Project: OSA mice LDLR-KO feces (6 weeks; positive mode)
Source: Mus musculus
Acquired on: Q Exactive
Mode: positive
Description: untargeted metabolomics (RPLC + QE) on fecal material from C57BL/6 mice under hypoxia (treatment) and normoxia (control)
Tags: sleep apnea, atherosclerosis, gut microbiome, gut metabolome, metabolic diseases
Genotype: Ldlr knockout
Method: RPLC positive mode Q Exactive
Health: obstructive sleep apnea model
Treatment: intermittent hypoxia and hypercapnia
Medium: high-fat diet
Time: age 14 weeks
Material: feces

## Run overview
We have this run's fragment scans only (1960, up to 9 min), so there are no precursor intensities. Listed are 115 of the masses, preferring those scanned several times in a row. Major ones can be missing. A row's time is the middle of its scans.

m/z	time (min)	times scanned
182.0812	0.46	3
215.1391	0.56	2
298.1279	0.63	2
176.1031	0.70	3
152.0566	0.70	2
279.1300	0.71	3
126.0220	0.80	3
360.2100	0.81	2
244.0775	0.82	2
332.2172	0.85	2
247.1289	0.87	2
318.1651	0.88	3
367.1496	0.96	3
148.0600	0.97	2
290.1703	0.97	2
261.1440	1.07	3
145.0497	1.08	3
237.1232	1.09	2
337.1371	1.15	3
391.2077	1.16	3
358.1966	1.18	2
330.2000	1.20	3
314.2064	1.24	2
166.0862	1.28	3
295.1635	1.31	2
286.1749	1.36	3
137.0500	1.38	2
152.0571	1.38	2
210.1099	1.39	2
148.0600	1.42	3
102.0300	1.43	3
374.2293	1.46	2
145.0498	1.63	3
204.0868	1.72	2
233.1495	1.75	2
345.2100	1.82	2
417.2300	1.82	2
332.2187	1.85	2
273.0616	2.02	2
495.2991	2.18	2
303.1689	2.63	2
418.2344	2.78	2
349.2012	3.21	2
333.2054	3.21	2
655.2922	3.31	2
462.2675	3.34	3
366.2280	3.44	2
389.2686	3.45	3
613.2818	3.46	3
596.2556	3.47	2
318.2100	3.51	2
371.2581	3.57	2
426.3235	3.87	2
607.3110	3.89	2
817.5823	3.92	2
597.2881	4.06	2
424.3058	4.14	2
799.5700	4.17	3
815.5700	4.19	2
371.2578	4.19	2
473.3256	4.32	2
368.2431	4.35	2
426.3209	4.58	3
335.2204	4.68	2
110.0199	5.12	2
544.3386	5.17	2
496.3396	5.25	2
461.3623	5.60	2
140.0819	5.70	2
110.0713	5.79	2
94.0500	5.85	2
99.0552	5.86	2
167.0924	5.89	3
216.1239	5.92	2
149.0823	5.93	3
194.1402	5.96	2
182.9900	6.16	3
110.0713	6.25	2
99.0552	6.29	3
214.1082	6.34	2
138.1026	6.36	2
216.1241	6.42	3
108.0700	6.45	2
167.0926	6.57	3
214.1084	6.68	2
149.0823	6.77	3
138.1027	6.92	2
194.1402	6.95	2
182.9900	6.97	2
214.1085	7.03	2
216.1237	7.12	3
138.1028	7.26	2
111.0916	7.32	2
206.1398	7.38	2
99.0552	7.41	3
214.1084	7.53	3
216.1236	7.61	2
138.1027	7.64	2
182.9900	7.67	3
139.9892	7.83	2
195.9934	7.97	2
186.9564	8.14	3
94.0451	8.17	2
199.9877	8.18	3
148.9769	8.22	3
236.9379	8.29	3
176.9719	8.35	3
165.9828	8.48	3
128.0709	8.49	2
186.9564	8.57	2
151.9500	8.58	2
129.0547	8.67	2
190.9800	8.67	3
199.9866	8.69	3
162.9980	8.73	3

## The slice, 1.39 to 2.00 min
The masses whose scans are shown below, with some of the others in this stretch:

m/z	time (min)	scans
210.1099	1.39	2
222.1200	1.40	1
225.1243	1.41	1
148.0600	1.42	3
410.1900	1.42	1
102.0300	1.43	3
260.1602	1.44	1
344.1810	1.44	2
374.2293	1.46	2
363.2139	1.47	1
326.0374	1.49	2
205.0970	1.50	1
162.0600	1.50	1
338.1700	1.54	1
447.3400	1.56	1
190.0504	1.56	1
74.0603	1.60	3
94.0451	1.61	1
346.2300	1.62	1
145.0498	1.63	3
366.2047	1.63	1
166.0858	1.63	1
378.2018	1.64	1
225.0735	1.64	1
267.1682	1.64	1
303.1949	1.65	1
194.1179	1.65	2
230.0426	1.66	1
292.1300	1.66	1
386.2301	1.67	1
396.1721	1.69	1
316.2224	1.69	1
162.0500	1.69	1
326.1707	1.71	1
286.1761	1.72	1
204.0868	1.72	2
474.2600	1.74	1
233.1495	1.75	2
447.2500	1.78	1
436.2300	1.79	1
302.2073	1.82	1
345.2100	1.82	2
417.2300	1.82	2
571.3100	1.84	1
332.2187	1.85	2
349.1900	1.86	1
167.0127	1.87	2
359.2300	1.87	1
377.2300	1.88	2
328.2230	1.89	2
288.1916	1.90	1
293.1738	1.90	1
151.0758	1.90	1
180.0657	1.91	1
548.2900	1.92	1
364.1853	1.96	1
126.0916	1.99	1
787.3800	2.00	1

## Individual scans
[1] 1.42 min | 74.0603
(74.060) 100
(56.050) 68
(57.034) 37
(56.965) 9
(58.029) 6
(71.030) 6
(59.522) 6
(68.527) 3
Ion formula C3H8NO+; adduct and structure open. May be an in-source fragment.
Peak formulas, by exact mass:
  56.050 = C3H6N+
  57.034 = C3H5O+
  58.029 = C2H4NO+
  74.060 = C3H8NO+ (precursor)

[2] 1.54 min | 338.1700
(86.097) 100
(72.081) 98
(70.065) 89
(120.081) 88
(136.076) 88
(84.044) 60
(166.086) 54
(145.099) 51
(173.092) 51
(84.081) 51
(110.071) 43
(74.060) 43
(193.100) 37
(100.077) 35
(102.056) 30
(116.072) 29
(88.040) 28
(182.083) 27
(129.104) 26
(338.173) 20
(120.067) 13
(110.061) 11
[M+H]+ of C16H23N3O5; a weak lead is Ala-Thr-Phe, CC(N)C(=O)NC(C(=O)NC(Cc1ccccc1)C(=O)O)C(C)O or something close to it.
Peak formulas, by exact mass:
  70.065 = C4H8N+
  72.081 = C4H10N+
  74.060 = C3H8NO+
  84.044 = C4H6NO+
  84.081 = C5H10N+
  86.097 = C5H12N+
  88.040 = C3H6NO2+
  100.077 = C5H10NO+
  102.056 = C4H8NO2+
  110.061 = C6H8NO+
  110.071 = C5H8N3+
  116.072 = C5H10NO2+
  120.081 = C8H10N+
  136.076 = C8H10NO+
  166.086 = C9H12NO2+
  173.092 = C7H13N2O3+
  193.100 = C15H13+
  338.173 = C16H24N3O5+ (precursor)
Possible structures for C16H23N3O5 [M+H]+ (probability):
  Ala-Thr-Phe, CC(N)C(=O)NC(C(=O)NC(Cc1ccccc1)C(=O)O)C(C)O: 0.11
  Thr-Ala-Phe, CC(NC(=O)C(N)C(C)O)C(=O)NC(Cc1ccccc1)C(=O)O: 0.04
  other: 0.85

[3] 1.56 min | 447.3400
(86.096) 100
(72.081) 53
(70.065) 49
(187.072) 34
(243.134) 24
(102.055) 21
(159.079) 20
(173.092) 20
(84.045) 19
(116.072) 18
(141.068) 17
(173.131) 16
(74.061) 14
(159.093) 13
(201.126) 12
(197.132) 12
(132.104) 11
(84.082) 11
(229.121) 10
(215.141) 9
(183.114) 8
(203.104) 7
By mass alone: 116.072 C5H10NO2+, 102.055 C4H8NO2+, 86.096 C5H12N+, 84.082 C5H10N+, 84.045 C4H6NO+, 74.061 C3H8NO+, 72.081 C4H10N+, 70.065 C4H8N+.

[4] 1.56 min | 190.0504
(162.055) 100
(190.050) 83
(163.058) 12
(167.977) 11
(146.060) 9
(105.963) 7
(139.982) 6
[M+H]+ of C10H7NO3, probably Kynurenic acid, O=C(O)c1cc(=O)c2ccccc2[nH]1. A better scan would help confirm this.
Peak formulas, by exact mass:
  146.060 = C9H8NO+
  162.055 = C9H8NO2+
  190.050 = C10H8NO3+ (precursor)
Possible structures for C10H7NO3 [M+H]+ (probability):
  Kynurenic acid, O=C(O)c1cc(=O)c2ccccc2[nH]1: 0.72
  other: 0.28

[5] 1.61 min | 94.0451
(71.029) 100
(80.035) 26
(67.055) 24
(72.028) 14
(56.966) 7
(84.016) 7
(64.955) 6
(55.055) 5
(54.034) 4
No annotation.

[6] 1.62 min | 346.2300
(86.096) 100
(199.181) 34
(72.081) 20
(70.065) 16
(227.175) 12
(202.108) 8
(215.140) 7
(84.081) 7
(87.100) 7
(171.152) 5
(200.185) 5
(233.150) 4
[M+H]+ of C16H31N3O5; a weak lead is Leu-Leu-Thr, CC(C)CC(N)C(=O)NC(CC(C)C)C(=O)NC(C(=O)O)C(C)O or something close to it. Likely class: Polypeptides.
Peak formulas, by exact mass:
  70.065 = C4H8N+
  72.081 = C4H10N+
  84.081 = C5H10N+
  86.096 = C5H12N+
  199.181 = C11H23N2O+
  202.108 = C9H16NO4+
  215.140 = C10H19N2O3+
  227.175 = C12H23N2O2+
  233.150 = C10H21N2O4+

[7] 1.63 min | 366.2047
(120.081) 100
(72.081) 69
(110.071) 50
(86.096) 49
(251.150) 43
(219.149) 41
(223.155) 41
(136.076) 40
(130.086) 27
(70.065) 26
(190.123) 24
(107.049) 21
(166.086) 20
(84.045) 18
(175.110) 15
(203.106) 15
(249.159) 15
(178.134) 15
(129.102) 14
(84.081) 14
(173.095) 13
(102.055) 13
[M+H]+ of C18H27N3O5; a weak lead is Val-Thr-Phe, CC(C)C(N)C(=O)NC(C(=O)NC(Cc1ccccc1)C(=O)O)C(C)O or something close to it.
Peak formulas, by exact mass:
  70.065 = C4H8N+
  72.081 = C4H10N+
  84.045 = C4H6NO+
  84.081 = C5H10N+
  86.096 = C5H12N+
  102.055 = C4H8NO2+
  107.049 = C7H7O+
  110.071 = C5H8N3+
  120.081 = C8H10N+
  129.102 = C6H13N2O+
  130.086 = C6H12NO2+
  136.076 = C8H10NO+
  166.086 = C9H12NO2+
  178.134 = C10H16N3+
  190.123 = C12H16NO+
  203.106 = C13H15O2+
  219.149 = C13H19N2O+
  223.155 = C10H23O5+
  249.159 = C14H21N2O2+

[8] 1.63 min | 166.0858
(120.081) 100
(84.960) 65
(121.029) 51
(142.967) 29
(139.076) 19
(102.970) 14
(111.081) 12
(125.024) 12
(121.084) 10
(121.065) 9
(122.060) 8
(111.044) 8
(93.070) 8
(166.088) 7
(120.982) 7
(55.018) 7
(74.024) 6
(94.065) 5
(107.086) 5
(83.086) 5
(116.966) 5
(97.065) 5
Likely formula C9H11NO2 ([M+H]+, ion C9H12NO2+).
Peak formulas, by exact mass:
  55.018 = C3H3O+
  74.024 = C2H4NO2+
  83.086 = C6H11+
  93.070 = C7H9+
  94.065 = C6H8N+
  97.065 = C6H9O+
  107.086 = C8H11+
  111.044 = C6H7O2+
  111.081 = C7H11O+
  120.081 = C8H10N+
  121.029 = C7H5O2+
  121.065 = C8H9O+
  122.060 = C7H8NO+
  139.076 = C8H11O2+
  166.088 = C9H12NO2+ (precursor)
Possible structures (probability):
  Cinnamic acid, O=C(O)C=Cc1ccccc1 as [M+NH4]+: 0.12
  Phenylalanine, NC(Cc1ccccc1)C(=O)O as [M+H]+: 0.03
  other: 0.85

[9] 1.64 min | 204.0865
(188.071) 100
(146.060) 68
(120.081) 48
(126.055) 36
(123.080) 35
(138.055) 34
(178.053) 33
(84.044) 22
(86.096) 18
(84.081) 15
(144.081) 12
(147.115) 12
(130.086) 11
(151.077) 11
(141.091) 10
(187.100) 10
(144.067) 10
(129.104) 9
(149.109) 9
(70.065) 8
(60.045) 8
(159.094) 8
Ion formula probably C8H14NO5+. Much of the strong signal is not assigned to this ion.

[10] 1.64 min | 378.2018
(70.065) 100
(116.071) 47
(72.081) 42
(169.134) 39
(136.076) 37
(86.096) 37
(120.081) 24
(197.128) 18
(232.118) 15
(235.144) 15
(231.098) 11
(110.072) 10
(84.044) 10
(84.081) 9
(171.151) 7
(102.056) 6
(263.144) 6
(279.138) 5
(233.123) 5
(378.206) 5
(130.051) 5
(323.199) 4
[M+H]+ of C19H27N3O5; a weak lead is Val-Tyr-Pro, CC(C)C(N)C(=O)NC(Cc1ccc(O)cc1)C(=O)N1CCCC1C(=O)O or something close to it. Likely class: Carboxylic acids and derivatives.
Peak formulas, by exact mass:
  70.065 = C4H8N+
  72.081 = C4H10N+
  84.044 = C4H6NO+
  84.081 = C5H10N+
  86.096 = C5H12N+
  102.056 = C4H8NO2+
  110.072 = C5H8N3+
  116.071 = C5H10NO2+
  120.081 = C8H10N+
  136.076 = C8H10NO+
  169.134 = C9H17N2O+
  197.128 = C10H17N2O2+
  231.098 = C9H15N2O5+
  232.118 = C10H18NO5+
  235.144 = C13H19N2O2+
  323.199 = C17H27N2O4+
  378.206 = C19H28N3O5+ (precursor)
Possible structures for C19H27N3O5 [M+H]+ (probability):
  Val-Tyr-Pro, CC(C)C(N)C(=O)NC(Cc1ccc(O)cc1)C(=O)N1CCCC1C(=O)O: 0.25
  Tyr-Val-Pro, CC(C)C(NC(=O)C(N)Cc1ccc(O)cc1)C(=O)N1CCCC1C(=O)O: 0.21
  other: 0.54

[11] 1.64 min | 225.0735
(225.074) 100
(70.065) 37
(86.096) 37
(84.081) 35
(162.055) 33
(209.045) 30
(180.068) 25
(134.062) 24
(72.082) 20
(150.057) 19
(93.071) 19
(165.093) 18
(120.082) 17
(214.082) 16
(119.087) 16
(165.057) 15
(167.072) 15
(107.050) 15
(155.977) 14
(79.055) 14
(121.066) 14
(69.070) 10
Ion formula probably C6H13N2O7+. May be an in-source fragment.

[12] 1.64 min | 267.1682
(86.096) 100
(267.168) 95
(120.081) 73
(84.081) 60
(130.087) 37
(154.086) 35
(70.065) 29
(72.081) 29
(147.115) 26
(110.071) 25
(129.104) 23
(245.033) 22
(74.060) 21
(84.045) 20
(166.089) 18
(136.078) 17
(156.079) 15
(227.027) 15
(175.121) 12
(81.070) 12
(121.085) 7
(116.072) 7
By mass alone: 116.072 C5H10NO2+, 86.096 C5H12N+, 84.081 C5H10N+, 84.045 C4H6NO+, 81.070 C6H9+, 74.060 C3H8NO+, 72.081 C4H10N+, 70.065 C4H8N+.

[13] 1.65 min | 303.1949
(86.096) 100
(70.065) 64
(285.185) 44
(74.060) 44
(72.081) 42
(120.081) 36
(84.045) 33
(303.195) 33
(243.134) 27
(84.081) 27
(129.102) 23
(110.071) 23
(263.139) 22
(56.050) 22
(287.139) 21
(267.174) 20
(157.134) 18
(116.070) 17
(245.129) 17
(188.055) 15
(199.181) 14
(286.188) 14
Precursor loses H2O to 285.185, 2 H2O to 267.174. By mass alone: 86.096 C5H12N+, 84.081 C5H10N+, 84.045 C4H6NO+, 74.060 C3H8NO+, 72.081 C4H10N+, 70.065 C4H8N+, 56.050 C3H6N+.

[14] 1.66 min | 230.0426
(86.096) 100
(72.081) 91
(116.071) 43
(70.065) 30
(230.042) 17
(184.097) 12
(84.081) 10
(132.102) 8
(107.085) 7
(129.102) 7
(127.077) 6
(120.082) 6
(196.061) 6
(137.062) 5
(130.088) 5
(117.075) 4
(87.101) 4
Formula candidates: C5H13NO7P+ 0.27. By mass alone: 116.071 C5H10NO2+, 72.081 C4H10N+, 70.065 C4H8N+.

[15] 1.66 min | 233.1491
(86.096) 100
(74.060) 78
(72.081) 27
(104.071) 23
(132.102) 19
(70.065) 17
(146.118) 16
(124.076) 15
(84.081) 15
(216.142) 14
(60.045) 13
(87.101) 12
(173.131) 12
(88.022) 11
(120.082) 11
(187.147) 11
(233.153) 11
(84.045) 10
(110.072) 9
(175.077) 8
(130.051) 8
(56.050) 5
Likely formula C10H20N2O4 ([M+H]+, ion C10H21N2O4+). Likely class: Carboxylic acids and derivatives. A better scan would help confirm this.
Peak formulas, by exact mass:
  56.050 = C3H6N+
  60.045 = C2H6NO+
  70.065 = C4H8N+
  72.081 = C4H10N+
  74.060 = C3H8NO+
  84.045 = C4H6NO+
  84.081 = C5H10N+
  86.096 = C5H12N+
  104.071 = C4H10NO2+
  124.076 = C7H10NO+
  130.051 = C5H8NO3+
  132.102 = C6H14NO2+
  146.118 = C7H16NO2+

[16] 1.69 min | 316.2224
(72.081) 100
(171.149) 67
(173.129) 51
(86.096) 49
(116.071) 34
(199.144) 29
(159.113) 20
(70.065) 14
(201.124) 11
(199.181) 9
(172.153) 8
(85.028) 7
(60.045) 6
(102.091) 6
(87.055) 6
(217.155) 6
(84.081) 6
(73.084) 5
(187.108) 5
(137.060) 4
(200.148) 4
Likely formula C15H29N3O4 ([M+H]+, ion C15H30N3O4+).
Peak formulas, by exact mass:
  60.045 = C2H6NO+
  70.065 = C4H8N+
  72.081 = C4H10N+
  84.081 = C5H10N+
  85.028 = C4H5O2+
  86.096 = C5H12N+
  87.055 = C3H7N2O+
  102.091 = C5H12NO+
  116.071 = C5H10NO2+
  137.060 = C8H9O2+
  159.113 = C7H15N2O2+
  171.149 = C9H19N2O+
  173.129 = C8H17N2O2+
  187.108 = C8H15N2O3+
  199.144 = C10H19N2O2+
  199.181 = C11H23N2O+
  201.124 = C9H17N2O3+
  217.155 = C10H21N2O3+

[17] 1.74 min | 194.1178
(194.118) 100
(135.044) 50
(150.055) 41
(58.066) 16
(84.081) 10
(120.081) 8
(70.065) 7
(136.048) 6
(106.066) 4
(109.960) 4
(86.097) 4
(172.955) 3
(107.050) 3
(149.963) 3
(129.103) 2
Ion formula C11H16NO2+; adduct and structure open.
Peak formulas, by exact mass:
  58.066 = C3H8N+
  70.065 = C4H8N+
  84.081 = C5H10N+
  86.097 = C5H12N+
  106.066 = C7H8N+
  107.050 = C7H7O+
  120.081 = C8H10N+
  135.044 = C8H7O2+
  150.055 = C8H8NO2+
  194.118 = C11H16NO2+ (precursor)

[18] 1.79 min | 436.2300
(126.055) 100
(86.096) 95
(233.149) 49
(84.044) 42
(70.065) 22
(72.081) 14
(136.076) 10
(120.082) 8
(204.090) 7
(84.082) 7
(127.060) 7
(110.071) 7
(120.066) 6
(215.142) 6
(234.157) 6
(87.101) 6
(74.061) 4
Ion formula probably C18H34N3O9+.
Peak formulas, by exact mass:
  70.065 = C4H8N+
  72.081 = C4H10N+
  74.061 = C3H8NO+
  84.044 = C4H6NO+
  84.082 = C5H10N+
  86.096 = C5H12N+
  110.071 = C5H8N3+
  120.066 = C4H10NO3+
  126.055 = C6H8NO2+
  136.076 = C8H10NO+
  215.142 = C15H19O+
  233.149 = C10H21N2O4+

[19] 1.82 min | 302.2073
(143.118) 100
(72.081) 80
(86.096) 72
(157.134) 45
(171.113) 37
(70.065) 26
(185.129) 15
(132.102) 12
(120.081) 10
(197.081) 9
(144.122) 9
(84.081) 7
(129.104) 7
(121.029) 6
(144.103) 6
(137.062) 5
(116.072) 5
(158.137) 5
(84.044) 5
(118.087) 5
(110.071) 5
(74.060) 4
Likely formula C14H27N3O4 ([M+H]+, ion C14H28N3O4+).
Peak formulas, by exact mass:
  70.065 = C4H8N+
  72.081 = C4H10N+
  74.060 = C3H8NO+
  84.044 = C4H6NO+
  84.081 = C5H10N+
  86.096 = C5H12N+
  110.071 = C5H8N3+
  118.087 = C5H12NO2+
  120.081 = C8H10N+
  121.029 = C7H5O2+
  132.102 = C6H14NO2+
  143.118 = C7H15N2O+
  144.103 = C7H14NO2+
  157.134 = C8H17N2O+
  171.113 = C8H15N2O2+
  185.129 = C9H17N2O2+
Possible structures for C14H27N3O4 [M+H]+ (probability):
  Ala-Val-Ile, CCC(C)C(NC(=O)C(NC(=O)C(C)N)C(C)C)C(=O)O: 0.17
  Ala-Val-Leu, CC(C)CC(NC(=O)C(NC(=O)C(C)N)C(C)C)C(=O)O: 0.12
  other: 0.71

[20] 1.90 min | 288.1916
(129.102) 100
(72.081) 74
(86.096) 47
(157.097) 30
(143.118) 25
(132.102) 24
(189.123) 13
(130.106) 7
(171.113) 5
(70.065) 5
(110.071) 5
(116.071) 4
Likely formula C13H25N3O4 ([M+H]+, ion C13H26N3O4+). Likely class: Carboxylic acids and derivatives.
Peak formulas, by exact mass:
  70.065 = C4H8N+
  72.081 = C4H10N+
  86.096 = C5H12N+
  110.071 = C5H8N3+
  116.071 = C5H10NO2+
  129.102 = C6H13N2O+
  132.102 = C6H14NO2+
  143.118 = C7H15N2O+
  157.097 = C7H13N2O2+
  171.113 = C8H15N2O2+
  189.123 = C8H17N2O3+
Possible structures for C13H25N3O4 [M+H]+ (probability):
  Gly-Val-Leu, CC(C)CC(NC(=O)C(NC(=O)CN)C(C)C)C(=O)O: 0.32
  Gly-Val-Ile, CCC(C)C(NC(=O)C(NC(=O)CN)C(C)C)C(=O)O: 0.07
  other: 0.61

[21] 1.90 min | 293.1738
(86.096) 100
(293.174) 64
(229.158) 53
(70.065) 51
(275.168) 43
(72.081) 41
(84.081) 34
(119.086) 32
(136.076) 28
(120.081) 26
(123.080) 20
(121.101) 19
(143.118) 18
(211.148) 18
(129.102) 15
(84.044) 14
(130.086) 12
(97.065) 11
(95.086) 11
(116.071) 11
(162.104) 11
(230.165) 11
Precursor loses CH2O2 + H2O to 229.158. By mass alone: 121.101 C9H13+, 120.081 C8H10N+, 119.086 C9H11+, 116.071 C5H10NO2+, 95.086 C7H11+, 86.096 C5H12N+, 84.081 C5H10N+, 84.044 C4H6NO+, 72.081 C4H10N+, 70.065 C4H8N+.

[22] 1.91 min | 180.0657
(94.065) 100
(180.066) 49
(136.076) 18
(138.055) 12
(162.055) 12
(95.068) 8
Putatively 4-Acetamidobenzoic acid (C9H9NO3, [M+H]+): c1cc(C(=O)O)ccc1NC(C)=O No standard was run, so an isomer is possible. Belongs to Benzene and substituted derivatives.
Peak formulas, by exact mass:
  94.065 = C6H8N+
  136.076 = C8H10NO+
  138.055 = C7H8NO2+
  162.055 = C9H8NO2+
  180.066 = C9H10NO3+ (precursor)

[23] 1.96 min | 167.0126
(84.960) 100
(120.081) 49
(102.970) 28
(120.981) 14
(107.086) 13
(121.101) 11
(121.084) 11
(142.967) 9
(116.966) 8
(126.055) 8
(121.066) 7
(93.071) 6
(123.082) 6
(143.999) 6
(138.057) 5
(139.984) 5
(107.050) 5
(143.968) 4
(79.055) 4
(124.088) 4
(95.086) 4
Reads as inorganic or metal-containing ion. A better scan would help confirm this.

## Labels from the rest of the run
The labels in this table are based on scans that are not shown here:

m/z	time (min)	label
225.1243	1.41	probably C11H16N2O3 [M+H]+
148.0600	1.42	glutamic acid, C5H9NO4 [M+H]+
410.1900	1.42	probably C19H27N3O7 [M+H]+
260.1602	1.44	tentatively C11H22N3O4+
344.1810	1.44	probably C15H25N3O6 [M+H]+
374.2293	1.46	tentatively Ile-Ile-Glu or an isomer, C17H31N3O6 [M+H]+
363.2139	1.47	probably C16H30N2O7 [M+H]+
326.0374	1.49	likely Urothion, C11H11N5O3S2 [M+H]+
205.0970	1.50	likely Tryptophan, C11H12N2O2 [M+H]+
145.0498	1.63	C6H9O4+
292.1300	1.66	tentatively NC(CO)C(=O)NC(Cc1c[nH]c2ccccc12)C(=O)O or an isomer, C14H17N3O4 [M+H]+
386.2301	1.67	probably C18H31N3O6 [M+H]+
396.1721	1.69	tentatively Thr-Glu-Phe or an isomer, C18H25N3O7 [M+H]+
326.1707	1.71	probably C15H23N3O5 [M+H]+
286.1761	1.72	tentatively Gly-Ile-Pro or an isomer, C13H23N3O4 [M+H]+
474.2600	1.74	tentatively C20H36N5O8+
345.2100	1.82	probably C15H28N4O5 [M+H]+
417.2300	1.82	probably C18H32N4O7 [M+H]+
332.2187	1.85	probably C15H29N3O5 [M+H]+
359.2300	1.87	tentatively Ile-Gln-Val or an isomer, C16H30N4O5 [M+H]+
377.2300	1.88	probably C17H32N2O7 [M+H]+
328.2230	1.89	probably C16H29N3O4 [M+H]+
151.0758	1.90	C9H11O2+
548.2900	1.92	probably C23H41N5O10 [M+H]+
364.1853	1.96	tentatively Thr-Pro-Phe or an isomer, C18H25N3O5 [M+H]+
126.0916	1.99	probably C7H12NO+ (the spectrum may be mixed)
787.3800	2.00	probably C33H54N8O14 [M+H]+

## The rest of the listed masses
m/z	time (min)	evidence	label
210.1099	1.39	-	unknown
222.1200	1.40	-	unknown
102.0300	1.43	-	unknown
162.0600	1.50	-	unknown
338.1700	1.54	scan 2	tentatively Ala-Thr-Phe or an isomer, C16H23N3O5 [M+H]+
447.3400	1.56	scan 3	unknown
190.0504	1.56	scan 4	likely Kynurenic acid, C10H7NO3 [M+H]+
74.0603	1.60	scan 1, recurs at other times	C3H8NO+ (perhaps background, or a peak's tail)
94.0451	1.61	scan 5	unknown
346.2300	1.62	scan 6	tentatively Leu-Leu-Thr or an isomer, C16H31N3O5 [M+H]+
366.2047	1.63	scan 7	tentatively Val-Thr-Phe or an isomer, C18H27N3O5 [M+H]+
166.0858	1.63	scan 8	probably C9H11NO2 [M+H]+
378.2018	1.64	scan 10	tentatively Val-Tyr-Pro or an isomer, C19H27N3O5 [M+H]+
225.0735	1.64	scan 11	tentatively C6H13N2O7+
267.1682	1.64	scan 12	unknown
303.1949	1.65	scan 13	unknown
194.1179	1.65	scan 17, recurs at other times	C11H16NO2+ (perhaps background, or a peak's tail)
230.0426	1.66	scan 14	unknown
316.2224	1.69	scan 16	probably C15H29N3O4 [M+H]+
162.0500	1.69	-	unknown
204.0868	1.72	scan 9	tentatively C8H14NO5+ (the spectrum may be mixed)
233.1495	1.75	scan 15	probably C10H20N2O4 [M+H]+
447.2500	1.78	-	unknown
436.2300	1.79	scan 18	tentatively C18H34N3O9+
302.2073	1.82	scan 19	probably C14H27N3O4 [M+H]+
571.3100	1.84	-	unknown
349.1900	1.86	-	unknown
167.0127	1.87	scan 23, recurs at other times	probably an inorganic or metal-containing ion (perhaps background, or a peak's tail)
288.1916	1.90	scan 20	probably C13H25N3O4 [M+H]+
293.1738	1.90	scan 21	unknown
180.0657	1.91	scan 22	putatively 4-Acetamidobenzoic acid, C9H9NO3 [M+H]+